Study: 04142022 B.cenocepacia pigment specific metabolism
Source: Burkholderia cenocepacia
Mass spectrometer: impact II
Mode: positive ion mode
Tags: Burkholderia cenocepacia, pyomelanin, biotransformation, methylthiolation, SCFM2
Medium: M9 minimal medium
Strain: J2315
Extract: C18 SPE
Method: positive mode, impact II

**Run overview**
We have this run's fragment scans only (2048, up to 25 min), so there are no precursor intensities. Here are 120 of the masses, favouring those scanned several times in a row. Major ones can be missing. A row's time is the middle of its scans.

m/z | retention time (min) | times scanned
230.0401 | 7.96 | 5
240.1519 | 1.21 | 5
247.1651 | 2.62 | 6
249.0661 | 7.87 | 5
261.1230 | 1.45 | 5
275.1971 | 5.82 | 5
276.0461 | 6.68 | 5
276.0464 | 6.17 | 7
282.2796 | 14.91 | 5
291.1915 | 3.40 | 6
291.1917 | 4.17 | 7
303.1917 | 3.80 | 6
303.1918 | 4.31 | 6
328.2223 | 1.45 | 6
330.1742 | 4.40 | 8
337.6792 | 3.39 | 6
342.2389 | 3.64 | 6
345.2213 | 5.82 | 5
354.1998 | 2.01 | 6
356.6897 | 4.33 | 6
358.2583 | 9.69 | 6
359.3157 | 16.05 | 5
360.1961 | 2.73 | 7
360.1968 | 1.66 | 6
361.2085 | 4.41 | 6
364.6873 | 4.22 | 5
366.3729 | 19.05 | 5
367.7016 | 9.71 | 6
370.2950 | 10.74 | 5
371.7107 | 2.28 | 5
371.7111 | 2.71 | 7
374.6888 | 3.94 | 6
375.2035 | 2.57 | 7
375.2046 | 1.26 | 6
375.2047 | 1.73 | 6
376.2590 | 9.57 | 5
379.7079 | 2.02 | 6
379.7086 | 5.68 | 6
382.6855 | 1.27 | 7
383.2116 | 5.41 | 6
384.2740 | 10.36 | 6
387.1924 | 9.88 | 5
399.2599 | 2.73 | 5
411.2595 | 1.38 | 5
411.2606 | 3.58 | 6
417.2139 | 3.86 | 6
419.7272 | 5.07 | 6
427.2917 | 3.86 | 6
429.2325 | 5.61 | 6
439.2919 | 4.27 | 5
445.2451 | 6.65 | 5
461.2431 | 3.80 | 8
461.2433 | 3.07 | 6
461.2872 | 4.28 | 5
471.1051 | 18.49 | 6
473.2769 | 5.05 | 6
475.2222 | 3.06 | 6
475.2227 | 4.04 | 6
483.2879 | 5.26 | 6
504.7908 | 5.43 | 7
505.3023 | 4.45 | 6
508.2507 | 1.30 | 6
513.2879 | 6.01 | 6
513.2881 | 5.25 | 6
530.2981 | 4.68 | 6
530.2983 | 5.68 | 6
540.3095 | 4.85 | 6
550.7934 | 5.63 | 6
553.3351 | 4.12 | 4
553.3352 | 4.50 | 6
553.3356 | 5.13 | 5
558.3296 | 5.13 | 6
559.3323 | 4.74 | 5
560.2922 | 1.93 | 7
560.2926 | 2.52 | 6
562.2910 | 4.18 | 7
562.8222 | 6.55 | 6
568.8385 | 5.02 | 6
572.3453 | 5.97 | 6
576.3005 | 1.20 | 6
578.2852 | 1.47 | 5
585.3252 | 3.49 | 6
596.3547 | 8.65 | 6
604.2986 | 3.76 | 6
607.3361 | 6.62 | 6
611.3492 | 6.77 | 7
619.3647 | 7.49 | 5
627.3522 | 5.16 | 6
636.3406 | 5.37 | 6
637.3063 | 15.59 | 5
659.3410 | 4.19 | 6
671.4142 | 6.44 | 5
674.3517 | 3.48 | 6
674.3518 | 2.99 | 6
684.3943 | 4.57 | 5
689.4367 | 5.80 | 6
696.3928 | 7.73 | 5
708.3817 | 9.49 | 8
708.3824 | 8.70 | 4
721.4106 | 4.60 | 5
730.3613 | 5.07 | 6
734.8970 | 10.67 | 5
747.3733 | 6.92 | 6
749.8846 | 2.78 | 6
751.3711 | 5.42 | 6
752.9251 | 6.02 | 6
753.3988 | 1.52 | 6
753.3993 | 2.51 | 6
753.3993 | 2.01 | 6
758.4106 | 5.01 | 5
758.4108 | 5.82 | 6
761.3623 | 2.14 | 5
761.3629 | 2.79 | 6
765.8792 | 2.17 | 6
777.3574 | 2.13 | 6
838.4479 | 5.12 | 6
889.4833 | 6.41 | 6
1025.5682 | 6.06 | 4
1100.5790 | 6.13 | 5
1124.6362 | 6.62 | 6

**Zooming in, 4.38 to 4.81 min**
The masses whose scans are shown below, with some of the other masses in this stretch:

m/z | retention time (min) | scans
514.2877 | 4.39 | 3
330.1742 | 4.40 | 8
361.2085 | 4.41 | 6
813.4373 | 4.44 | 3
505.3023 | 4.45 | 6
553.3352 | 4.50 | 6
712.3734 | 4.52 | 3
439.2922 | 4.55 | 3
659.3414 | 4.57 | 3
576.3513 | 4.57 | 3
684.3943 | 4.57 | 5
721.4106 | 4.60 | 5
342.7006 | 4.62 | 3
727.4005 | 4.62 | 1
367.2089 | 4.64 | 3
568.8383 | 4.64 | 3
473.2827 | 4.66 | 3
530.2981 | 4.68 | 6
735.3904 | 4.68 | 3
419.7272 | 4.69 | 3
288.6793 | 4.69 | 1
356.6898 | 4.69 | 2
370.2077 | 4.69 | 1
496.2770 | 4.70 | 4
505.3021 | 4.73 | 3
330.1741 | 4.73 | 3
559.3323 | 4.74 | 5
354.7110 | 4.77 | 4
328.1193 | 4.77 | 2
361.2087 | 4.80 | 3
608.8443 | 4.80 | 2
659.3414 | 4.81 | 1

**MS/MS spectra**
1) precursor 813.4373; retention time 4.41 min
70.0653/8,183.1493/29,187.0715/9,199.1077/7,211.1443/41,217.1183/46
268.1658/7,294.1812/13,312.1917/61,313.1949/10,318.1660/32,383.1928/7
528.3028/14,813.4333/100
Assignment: Likely formula C36H60N8O13 ([M+H]+, ion C36H61N8O13+). Confidence 0.93.
Peaks:
  813.4333 precursor
  318.1660 C13H24N3O6+
  312.1917 C15H26N3O4+
  294.1812 C15H24N3O3+
  268.1658 C13H22N3O3+
  217.1183 C9H17N2O4+
  211.1443 C11H19N2O2+
  199.1077 C9H15N2O3+
  187.0715 C7H11N2O4+
  183.1493 C10H19N2O+
  70.0653 C4H8N+

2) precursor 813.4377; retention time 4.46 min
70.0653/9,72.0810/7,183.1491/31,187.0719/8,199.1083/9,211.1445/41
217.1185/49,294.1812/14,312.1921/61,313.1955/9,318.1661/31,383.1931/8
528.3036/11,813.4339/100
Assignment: Likely formula C36H60N8O13 ([M+H]+, ion C36H61N8O13+). Confidence 0.93.
Peaks:
  813.4339 precursor
  318.1661 C13H24N3O6+
  312.1921 C15H26N3O4+
  294.1812 C15H24N3O3+
  217.1185 C9H17N2O4+
  211.1445 C11H19N2O2+
  199.1083 C9H15N2O3+
  187.0719 C7H11N2O4+
  183.1491 C10H19N2O+
  72.0810 C4H10N+
  70.0653 C4H8N+

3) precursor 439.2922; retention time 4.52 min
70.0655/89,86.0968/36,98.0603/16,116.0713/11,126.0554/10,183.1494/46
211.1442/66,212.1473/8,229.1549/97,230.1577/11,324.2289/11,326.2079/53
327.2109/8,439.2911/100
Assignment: Likely formula C22H38N4O5 ([M+H]+, ion C22H39N4O5+). Confidence 0.98.
Peaks:
  439.2911 precursor
  326.2079 C16H28N3O4+
  324.2289 C17H30N3O3+
  229.1549 C11H21N2O3+
  211.1442 C11H19N2O2+
  183.1494 C10H19N2O+
  126.0554 C6H8NO2+
  116.0713 C5H10NO2+
  98.0603 C5H8NO+
  86.0968 C5H12N+
  70.0655 C4H8N+
Chance of each structure for C22H38N4O5 [M+H]+:
  CC(C)CC(N)C(=O)N1CCCC1C(=O)N1CCCC1C(=O)NC(CC(C)C)C(=O)O, p=4%
  CCC(C)C(NC(=O)C1CCCN1C(=O)C1CCCN1C(=O)C(N)CC(C)C)C(=O)O (in silico), p=4%
  CCC(C)C(N)C(=O)N1CCCC1C(=O)N1CCCC1C(=O)NC(C(=O)O)C(C)CC (in silico), p=3%
  CCC(C)C(N)C(=O)N1CCCC1C(=O)N1CCCC1C(=O)NC(CC(C)C)C(=O)O (in silico), p=3%
  not listed, p=86%

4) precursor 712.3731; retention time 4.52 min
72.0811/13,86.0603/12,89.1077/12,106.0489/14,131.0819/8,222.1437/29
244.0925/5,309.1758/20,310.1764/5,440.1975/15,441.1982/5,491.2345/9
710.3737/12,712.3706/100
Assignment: By mass alone: 131.0819 C5H11N2O2+, 89.1077 C4H13N2+, 86.0603 C4H8NO+, 72.0811 C4H10N+.

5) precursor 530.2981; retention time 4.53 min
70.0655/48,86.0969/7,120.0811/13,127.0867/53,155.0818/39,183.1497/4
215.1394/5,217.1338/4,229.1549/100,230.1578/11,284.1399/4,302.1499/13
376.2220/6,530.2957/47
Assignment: Likely formula C27H39N5O6 ([M+H]+, ion C27H40N5O6+). Confidence 0.99. Class: Polypeptides.
Peaks:
  530.2957 precursor
  376.2220 C20H30N3O4+
  302.1499 C16H20N3O3+
  284.1399 C16H18N3O2+
  229.1549 C11H21N2O3+
  217.1338 C13H17N2O+
  215.1394 C10H19N2O3+
  183.1497 C10H19N2O+
  155.0818 C7H11N2O2+
  127.0867 C6H11N2O+
  120.0811 C8H10N+
  86.0969 C5H12N+
  70.0655 C4H8N+
Chance of each structure for C27H39N5O6 [M+H]+:
  CCC(C)C(NC(=O)C1CCCN1C(=O)C(Cc1ccccc1)NC(=O)C1CCCN1C(=O)CN)C(=O)O, p=49%
  CC(C)CC(NC(=O)C1CCCN1C(=O)C(Cc1ccccc1)NC(=O)C1CCCN1C(=O)CN)C(=O)O, p=21%
  not listed, p=30%

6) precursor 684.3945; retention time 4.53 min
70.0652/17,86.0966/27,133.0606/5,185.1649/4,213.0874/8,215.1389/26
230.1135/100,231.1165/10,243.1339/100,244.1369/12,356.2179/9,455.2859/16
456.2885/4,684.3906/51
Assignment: Likely formula C31H53N7O10 ([M+H]+, ion C31H54N7O10+). Confidence 0.97. Class: Carboxylic acids and derivatives.
Peaks:
  684.3906 precursor
  356.2179 C17H30N3O5+
  243.1339 C11H19N2O4+
  230.1135 C9H16N3O4+
  215.1389 C10H19N2O3+
  213.0874 C9H13N2O4+
  133.0606 C4H9N2O3+
  86.0966 C5H12N+
  70.0652 C4H8N+

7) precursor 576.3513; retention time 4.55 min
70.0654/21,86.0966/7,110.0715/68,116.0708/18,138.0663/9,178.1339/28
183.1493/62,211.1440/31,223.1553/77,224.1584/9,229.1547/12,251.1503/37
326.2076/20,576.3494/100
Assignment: Likely formula C28H45N7O6 ([M+H]+, ion C28H46N7O6+). Confidence 1.00. Class: Polypeptides.
Peaks:
  576.3494 precursor
  326.2076 C16H28N3O4+
  229.1547 C11H21N2O3+
  211.1440 C11H19N2O2+
  183.1493 C10H19N2O+
  178.1339 C10H16N3+
  138.0663 C6H8N3O+
  116.0708 C5H10NO2+
  110.0715 C5H8N3+
  86.0966 C5H12N+
  70.0654 C4H8N+

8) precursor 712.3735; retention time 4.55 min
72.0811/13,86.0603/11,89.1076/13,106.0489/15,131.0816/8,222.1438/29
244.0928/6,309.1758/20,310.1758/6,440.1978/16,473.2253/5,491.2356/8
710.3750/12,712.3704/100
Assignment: Formula only (level 4): C38H46FN9O4, [M+H]+.
Peaks:
  712.3704 precursor
  309.1758 C20H22FN2+
  131.0816 C5H11N2O2+
  89.1076 C4H13N2+
  86.0603 C4H8NO+
  72.0811 C4H10N+

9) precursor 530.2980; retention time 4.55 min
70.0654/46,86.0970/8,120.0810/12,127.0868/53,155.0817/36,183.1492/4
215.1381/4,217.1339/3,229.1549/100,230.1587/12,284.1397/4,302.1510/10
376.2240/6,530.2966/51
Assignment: Likely formula C27H39N5O6 ([M+H]+, ion C27H40N5O6+). Confidence 1.00.
Peaks:
  530.2966 precursor
  376.2240 C20H30N3O4+
  302.1510 C16H20N3O3+
  284.1397 C16H18N3O2+
  229.1549 C11H21N2O3+
  155.0817 C7H11N2O2+
  127.0868 C6H11N2O+
  120.0810 C8H10N+
  86.0970 C5H12N+
  70.0654 C4H8N+
Chance of each structure for C27H39N5O6 [M+H]+:
  CCC(C)C(NC(=O)C1CCCN1C(=O)C(Cc1ccccc1)NC(=O)C1CCCN1C(=O)CN)C(=O)O, p=49%
  CC(C)CC(NC(=O)C1CCCN1C(=O)C(Cc1ccccc1)NC(=O)C1CCCN1C(=O)CN)C(=O)O, p=21%
  not listed, p=30%

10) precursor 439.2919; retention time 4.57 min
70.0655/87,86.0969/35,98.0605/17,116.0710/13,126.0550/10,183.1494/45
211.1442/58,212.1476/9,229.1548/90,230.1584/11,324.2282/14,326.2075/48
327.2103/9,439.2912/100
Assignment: Likely formula C22H38N4O5 ([M+H]+, ion C22H39N4O5+). Confidence 0.98.
Peaks:
  439.2912 precursor
  326.2075 C16H28N3O4+
  324.2282 C17H30N3O3+
  229.1548 C11H21N2O3+
  211.1442 C11H19N2O2+
  183.1494 C10H19N2O+
  126.0550 C6H8NO2+
  116.0710 C5H10NO2+
  98.0605 C5H8NO+
  86.0969 C5H12N+
  70.0655 C4H8N+
Chance of each structure for C22H38N4O5 [M+H]+:
  CC(C)CC(N)C(=O)N1CCCC1C(=O)N1CCCC1C(=O)NC(CC(C)C)C(=O)O, p=4%
  CCC(C)C(NC(=O)C1CCCN1C(=O)C1CCCN1C(=O)C(N)CC(C)C)C(=O)O (in silico), p=4%
  CCC(C)C(N)C(=O)N1CCCC1C(=O)N1CCCC1C(=O)NC(C(=O)O)C(C)CC (in silico), p=3%
  CCC(C)C(N)C(=O)N1CCCC1C(=O)N1CCCC1C(=O)NC(CC(C)C)C(=O)O (in silico), p=3%
  not listed, p=86%

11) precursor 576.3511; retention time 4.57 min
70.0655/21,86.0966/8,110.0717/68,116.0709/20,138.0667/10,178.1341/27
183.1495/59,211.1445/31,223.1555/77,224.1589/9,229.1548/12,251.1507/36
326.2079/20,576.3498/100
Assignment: Likely formula C28H45N7O6 ([M+H]+, ion C28H46N7O6+). Confidence 0.99.
Peaks:
  576.3498 precursor
  251.1507 C12H19N4O2+
  229.1548 C11H21N2O3+
  223.1555 C11H19N4O+
  211.1445 C11H19N2O2+
  183.1495 C10H19N2O+
  178.1341 C10H16N3+
  138.0667 C6H8N3O+
  116.0709 C5H10NO2+
  110.0717 C5H8N3+
  86.0966 C5H12N+
  70.0655 C4H8N+

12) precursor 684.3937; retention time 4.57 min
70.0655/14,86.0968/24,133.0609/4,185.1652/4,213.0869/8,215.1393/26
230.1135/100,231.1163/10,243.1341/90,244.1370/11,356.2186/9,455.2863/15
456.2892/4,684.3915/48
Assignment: Likely formula C31H53N7O10 ([M+H]+, ion C31H54N7O10+). Confidence 0.97.
Peaks:
  684.3915 precursor
  243.1341 C11H19N2O4+
  230.1135 C9H16N3O4+
  215.1393 C10H19N2O3+
  213.0869 C9H13N2O4+
  133.0609 C4H9N2O3+
  86.0968 C5H12N+
  70.0655 C4H8N+

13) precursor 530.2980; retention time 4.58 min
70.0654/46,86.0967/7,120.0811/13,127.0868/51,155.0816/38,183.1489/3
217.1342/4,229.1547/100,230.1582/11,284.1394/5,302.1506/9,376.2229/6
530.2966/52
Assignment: Likely formula C27H39N5O6 ([M+H]+, ion C27H40N5O6+). Confidence 1.00. Class: Polypeptides.
Peaks:
  530.2966 precursor
  376.2229 C20H30N3O4+
  302.1506 C16H20N3O3+
  284.1394 C16H18N3O2+
  229.1547 C11H21N2O3+
  155.0816 C7H11N2O2+
  127.0868 C6H11N2O+
  120.0811 C8H10N+
  86.0967 C5H12N+
  70.0654 C4H8N+
Chance of each structure for C27H39N5O6 [M+H]+:
  CCC(C)C(NC(=O)C1CCCN1C(=O)C(Cc1ccccc1)NC(=O)C1CCCN1C(=O)CN)C(=O)O, p=49%
  CC(C)CC(NC(=O)C1CCCN1C(=O)C(Cc1ccccc1)NC(=O)C1CCCN1C(=O)CN)C(=O)O, p=21%
  not listed, p=30%

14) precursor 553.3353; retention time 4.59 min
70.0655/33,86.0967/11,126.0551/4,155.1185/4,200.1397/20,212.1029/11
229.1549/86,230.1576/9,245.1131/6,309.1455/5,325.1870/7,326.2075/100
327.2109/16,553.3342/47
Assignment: Likely formula C26H44N6O7 ([M+H]+, ion C26H45N6O7+). Confidence 0.99. Class: Polypeptides.
Peaks:
  553.3342 precursor
  326.2075 C16H28N3O4+
  325.1870 C15H25N4O4+
  309.1455 C15H21N2O5+
  245.1131 C10H17N2O5+
  229.1549 C11H21N2O3+
  212.1029 C9H14N3O3+
  200.1397 C9H18N3O2+
  155.1185 C8H15N2O+
  126.0551 C6H8NO2+
  86.0967 C5H12N+
  70.0655 C4H8N+

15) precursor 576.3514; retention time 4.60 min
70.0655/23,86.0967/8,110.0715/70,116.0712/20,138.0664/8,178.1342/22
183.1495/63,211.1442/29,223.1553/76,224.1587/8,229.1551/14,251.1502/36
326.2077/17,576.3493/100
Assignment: Likely formula C28H45N7O6 ([M+H]+, ion C28H46N7O6+). Confidence 0.99.
Peaks:
  576.3493 precursor
  326.2077 C16H28N3O4+
  229.1551 C11H21N2O3+
  211.1442 C11H19N2O2+
  183.1495 C10H19N2O+
  178.1342 C10H16N3+
  138.0664 C6H8N3O+
  116.0712 C5H10NO2+
  110.0715 C5H8N3+
  86.0967 C5H12N+
  70.0655 C4H8N+

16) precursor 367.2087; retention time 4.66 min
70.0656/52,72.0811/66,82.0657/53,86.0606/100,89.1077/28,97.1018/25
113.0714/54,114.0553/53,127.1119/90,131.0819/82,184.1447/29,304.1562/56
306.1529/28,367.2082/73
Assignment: By mass alone: 131.0819 C5H11N2O2+, 127.1119 C8H15O+, 114.0553 C5H8NO2+, 113.0714 C5H9N2O+, 97.1018 C7H13+, 89.1077 C4H13N2+, 86.0606 C4H8NO+, 82.0657 C5H8N+, 72.0811 C4H10N+, 70.0656 C4H8N+. Often a marker: 70.0656 (proline immonium); isomers are possible. Tentative formulas, best first: C15H31N2O8+, score 0.14.

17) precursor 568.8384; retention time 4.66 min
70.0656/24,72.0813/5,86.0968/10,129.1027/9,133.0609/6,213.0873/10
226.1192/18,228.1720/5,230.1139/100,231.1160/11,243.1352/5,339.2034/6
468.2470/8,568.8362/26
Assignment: By mass alone: 129.1027 C6H13N2O+, 86.0968 C5H12N+, 72.0813 C4H10N+, 70.0656 C4H8N+. Often a marker: 70.0656 (proline immonium); isomers are possible.

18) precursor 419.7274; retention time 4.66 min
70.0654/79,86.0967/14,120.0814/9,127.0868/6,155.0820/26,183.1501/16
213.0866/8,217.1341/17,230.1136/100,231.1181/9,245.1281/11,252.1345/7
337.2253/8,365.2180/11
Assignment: By mass alone: 155.0820 C7H11N2O2+, 127.0868 C6H11N2O+, 120.0814 C8H10N+, 86.0967 C5H12N+, 70.0654 C4H8N+. Often a marker: 70.0654 (proline immonium); isomers are possible.

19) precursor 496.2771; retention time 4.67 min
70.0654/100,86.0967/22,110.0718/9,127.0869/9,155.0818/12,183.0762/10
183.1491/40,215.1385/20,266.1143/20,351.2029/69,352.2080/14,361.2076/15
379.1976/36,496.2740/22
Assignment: Likely formula C23H37N5O7 ([M+H]+, ion C23H38N5O7+). Confidence 0.96.
Peaks:
  496.2740 precursor
  379.1976 C18H27N4O5+
  361.2076 C15H29N4O6+
  351.2029 C17H27N4O4+
  266.1143 C12H16N3O4+
  215.1385 C10H19N2O3+
  183.1491 C10H19N2O+
  183.0762 C8H11N2O3+
  155.0818 C7H11N2O2+
  127.0869 C6H11N2O+
  110.0718 C5H8N3+
  86.0967 C5H12N+
  70.0654 C4H8N+
Chance of each structure for C23H37N5O7 [M+H]+:
  CCC(C)C(NC(=O)C1CCCN1C(=O)CNC(=O)C1CCC(=O)N1)C(=O)NC(C(=O)O)C(C)C (in silico), p=7%
  CC(C)CC(NC(=O)C1CCCN1C(=O)CNC(=O)C1CCC(=O)N1)C(=O)NC(C(=O)O)C(C)C (in silico), p=4%
  not listed, p=89%

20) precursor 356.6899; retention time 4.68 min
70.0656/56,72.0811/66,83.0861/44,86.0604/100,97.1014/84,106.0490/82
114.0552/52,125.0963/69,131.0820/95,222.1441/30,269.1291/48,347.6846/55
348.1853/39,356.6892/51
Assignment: By mass alone: 131.0820 C5H11N2O2+, 125.0963 C8H13O+, 114.0552 C5H8NO2+, 97.1014 C7H13+, 86.0604 C4H8NO+, 83.0861 C6H11+, 72.0811 C4H10N+, 70.0656 C4H8N+. Often a marker: 70.0656 (proline immonium); isomers are possible.

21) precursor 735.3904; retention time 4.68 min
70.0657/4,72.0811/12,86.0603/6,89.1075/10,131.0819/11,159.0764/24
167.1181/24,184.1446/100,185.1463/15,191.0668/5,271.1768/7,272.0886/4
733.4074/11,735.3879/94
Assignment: Tentative composition C30H55N8O13+. Confidence 0.58.
Peaks:
  735.3879 precursor
  271.1768 C12H23N4O3+
  191.0668 C6H11N2O5+
  184.1446 C9H18N3O+
  167.1181 C9H15N2O+
  159.0764 C6H11N2O3+
  131.0819 C5H11N2O2+
  89.1075 C4H13N2+
  86.0603 C4H8NO+
  72.0811 C4H10N+
  70.0657 C4H8N+

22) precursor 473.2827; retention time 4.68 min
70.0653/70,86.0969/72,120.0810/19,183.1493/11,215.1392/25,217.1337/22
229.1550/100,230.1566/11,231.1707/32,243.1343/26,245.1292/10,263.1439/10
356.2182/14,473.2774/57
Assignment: By mass alone: 120.0810 C8H10N+, 86.0969 C5H12N+, 70.0653 C4H8N+. Often a marker: 120.0810 (phenylalanine immonium), 86.0969 (leucine or isoleucine immonium), 70.0653 (proline immonium); isomers are possible.

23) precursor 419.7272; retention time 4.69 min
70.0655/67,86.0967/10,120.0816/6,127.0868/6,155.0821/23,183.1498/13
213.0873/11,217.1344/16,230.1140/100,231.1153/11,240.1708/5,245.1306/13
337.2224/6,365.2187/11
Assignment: By mass alone: 155.0821 C7H11N2O2+, 127.0868 C6H11N2O+, 120.0816 C8H10N+, 86.0967 C5H12N+, 70.0655 C4H8N+. Often a marker: 70.0655 (proline immonium); isomers are possible.

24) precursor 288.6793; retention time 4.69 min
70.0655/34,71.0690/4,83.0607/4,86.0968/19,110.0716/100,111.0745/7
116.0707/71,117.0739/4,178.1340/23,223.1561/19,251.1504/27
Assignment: By mass alone: 86.0968 C5H12N+, 70.0655 C4H8N+. Often a marker: 86.0968 (leucine or isoleucine immonium), 70.0655 (proline immonium); isomers are possible.

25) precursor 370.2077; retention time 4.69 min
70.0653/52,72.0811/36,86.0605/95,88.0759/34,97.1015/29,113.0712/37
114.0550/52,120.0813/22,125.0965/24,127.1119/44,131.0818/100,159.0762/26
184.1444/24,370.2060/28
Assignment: By mass alone: 159.0762 C6H11N2O3+, 131.0818 C5H11N2O2+, 127.1119 C8H15O+, 125.0965 C8H13O+, 120.0813 C8H10N+, 114.0550 C5H8NO2+, 113.0712 C5H9N2O+, 97.1015 C7H13+, 88.0759 C4H10NO+, 86.0605 C4H8NO+, 72.0811 C4H10N+, 70.0653 C4H8N+. Often a marker: 120.0813 (phenylalanine immonium), 70.0653 (proline immonium); isomers are possible.

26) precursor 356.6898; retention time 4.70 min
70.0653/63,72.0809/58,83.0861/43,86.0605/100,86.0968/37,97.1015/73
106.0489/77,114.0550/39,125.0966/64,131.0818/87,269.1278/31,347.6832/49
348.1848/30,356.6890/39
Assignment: By mass alone: 131.0818 C5H11N2O2+, 125.0966 C8H13O+, 114.0550 C5H8NO2+, 97.1015 C7H13+, 86.0968 C5H12N+, 86.0605 C4H8NO+, 83.0861 C6H11+, 72.0809 C4H10N+, 70.0653 C4H8N+. Often a marker: 86.0968 (leucine or isoleucine immonium), 70.0653 (proline immonium); isomers are possible.

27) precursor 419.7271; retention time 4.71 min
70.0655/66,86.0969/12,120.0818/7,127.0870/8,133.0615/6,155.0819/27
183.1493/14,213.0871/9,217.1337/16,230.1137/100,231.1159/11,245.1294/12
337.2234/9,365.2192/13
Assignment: By mass alone: 155.0819 C7H11N2O2+, 127.0870 C6H11N2O+, 120.0818 C8H10N+, 86.0969 C5H12N+, 70.0655 C4H8N+. Often a marker: 70.0655 (proline immonium); isomers are possible.

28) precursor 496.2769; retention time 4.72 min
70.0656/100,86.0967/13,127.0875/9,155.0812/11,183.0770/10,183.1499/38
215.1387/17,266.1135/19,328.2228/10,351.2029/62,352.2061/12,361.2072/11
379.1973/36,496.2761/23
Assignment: Likely formula C23H37N5O7 ([M+H]+, ion C23H38N5O7+). Confidence 0.96.
Peaks:
  496.2761 precursor
  379.1973 C18H27N4O5+
  361.2072 C15H29N4O6+
  351.2029 C17H27N4O4+
  328.2228 C16H30N3O4+
  266.1135 C12H16N3O4+
  215.1387 C10H19N2O3+
  183.1499 C10H19N2O+
  183.0770 C8H11N2O3+
  155.0812 C7H11N2O2+
  127.0875 C6H11N2O+
  86.0967 C5H12N+
  70.0656 C4H8N+
Chance of each structure for C23H37N5O7 [M+H]+:
  CCC(C)C(NC(=O)C1CCCN1C(=O)CNC(=O)C1CCC(=O)N1)C(=O)NC(C(=O)O)C(C)C (in silico), p=7%
  CC(C)CC(NC(=O)C1CCCN1C(=O)CNC(=O)C1CCC(=O)N1)C(=O)NC(C(=O)O)C(C)C (in silico), p=4%
  not listed, p=89%

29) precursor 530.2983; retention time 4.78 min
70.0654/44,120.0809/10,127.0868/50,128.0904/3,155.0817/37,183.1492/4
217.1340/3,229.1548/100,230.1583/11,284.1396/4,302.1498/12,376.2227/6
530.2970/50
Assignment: Likely formula C27H39N5O6 ([M+H]+, ion C27H40N5O6+). Confidence 1.00.
Peaks:
  530.2970 precursor
  376.2227 C20H30N3O4+
  302.1498 C16H20N3O3+
  229.1548 C11H21N2O3+
  183.1492 C10H19N2O+
  155.0817 C7H11N2O2+
  127.0868 C6H11N2O+
  120.0809 C8H10N+
  70.0654 C4H8N+
Chance of each structure for C27H39N5O6 [M+H]+:
  CCC(C)C(NC(=O)C1CCCN1C(=O)C(Cc1ccccc1)NC(=O)C1CCCN1C(=O)CN)C(=O)O, p=49%
  CC(C)CC(NC(=O)C1CCCN1C(=O)C(Cc1ccccc1)NC(=O)C1CCCN1C(=O)CN)C(=O)O, p=21%
  not listed, p=30%

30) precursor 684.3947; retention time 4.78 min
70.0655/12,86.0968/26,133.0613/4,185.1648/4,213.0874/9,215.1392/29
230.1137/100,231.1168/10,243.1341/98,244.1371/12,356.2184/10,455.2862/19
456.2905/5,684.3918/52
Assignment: Likely formula C31H53N7O10 ([M+H]+, ion C31H54N7O10+). Confidence 0.97.
Peaks:
  684.3918 precursor
  243.1341 C11H19N2O4+
  230.1137 C9H16N3O4+
  215.1392 C10H19N2O3+
  213.0874 C9H13N2O4+
  185.1648 C10H21N2O+
  133.0613 C4H9N2O3+
  86.0968 C5H12N+
  70.0655 C4H8N+

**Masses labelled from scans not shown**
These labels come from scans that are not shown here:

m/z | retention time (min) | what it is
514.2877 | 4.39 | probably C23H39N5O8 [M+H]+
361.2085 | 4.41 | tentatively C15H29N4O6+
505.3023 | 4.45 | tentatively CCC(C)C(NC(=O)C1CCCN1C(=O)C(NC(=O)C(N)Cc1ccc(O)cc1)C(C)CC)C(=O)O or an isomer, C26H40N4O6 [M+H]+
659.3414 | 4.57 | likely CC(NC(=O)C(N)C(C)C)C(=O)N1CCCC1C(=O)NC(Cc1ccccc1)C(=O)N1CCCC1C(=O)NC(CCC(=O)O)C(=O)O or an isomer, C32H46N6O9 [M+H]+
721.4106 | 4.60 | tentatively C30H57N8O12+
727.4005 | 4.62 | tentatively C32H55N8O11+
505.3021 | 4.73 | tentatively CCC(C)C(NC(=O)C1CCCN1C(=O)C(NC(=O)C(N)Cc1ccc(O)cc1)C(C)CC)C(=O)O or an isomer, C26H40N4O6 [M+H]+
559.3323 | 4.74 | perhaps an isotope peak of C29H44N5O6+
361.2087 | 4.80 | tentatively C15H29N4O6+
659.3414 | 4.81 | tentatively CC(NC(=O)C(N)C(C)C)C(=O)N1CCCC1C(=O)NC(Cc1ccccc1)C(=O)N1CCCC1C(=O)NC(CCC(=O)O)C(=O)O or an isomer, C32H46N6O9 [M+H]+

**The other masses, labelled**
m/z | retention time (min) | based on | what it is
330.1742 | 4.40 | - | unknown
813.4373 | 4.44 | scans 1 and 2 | probably C36H60N8O13 [M+H]+
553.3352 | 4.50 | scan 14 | probably C26H44N6O7 [M+H]+
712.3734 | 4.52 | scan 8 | probably C38H46FN9O4 [M+H]+
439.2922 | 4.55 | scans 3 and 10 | probably C22H38N4O5 [M+H]+
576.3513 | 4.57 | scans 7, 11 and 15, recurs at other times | probably C28H45N7O6 [M+H]+ (perhaps background, or a peak's tail)
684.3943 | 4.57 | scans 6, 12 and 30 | probably C31H53N7O10 [M+H]+
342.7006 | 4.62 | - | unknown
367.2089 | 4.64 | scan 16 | unknown
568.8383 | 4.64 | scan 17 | unknown
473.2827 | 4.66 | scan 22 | unknown
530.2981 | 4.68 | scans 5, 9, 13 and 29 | probably C27H39N5O6 [M+H]+
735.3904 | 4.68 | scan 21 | tentatively C30H55N8O13+
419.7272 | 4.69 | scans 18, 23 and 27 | unknown
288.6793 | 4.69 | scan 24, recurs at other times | unknown (perhaps background, or a peak's tail)
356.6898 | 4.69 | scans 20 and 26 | unknown
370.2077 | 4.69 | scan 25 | unknown
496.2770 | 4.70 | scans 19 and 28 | probably C23H37N5O7 [M+H]+
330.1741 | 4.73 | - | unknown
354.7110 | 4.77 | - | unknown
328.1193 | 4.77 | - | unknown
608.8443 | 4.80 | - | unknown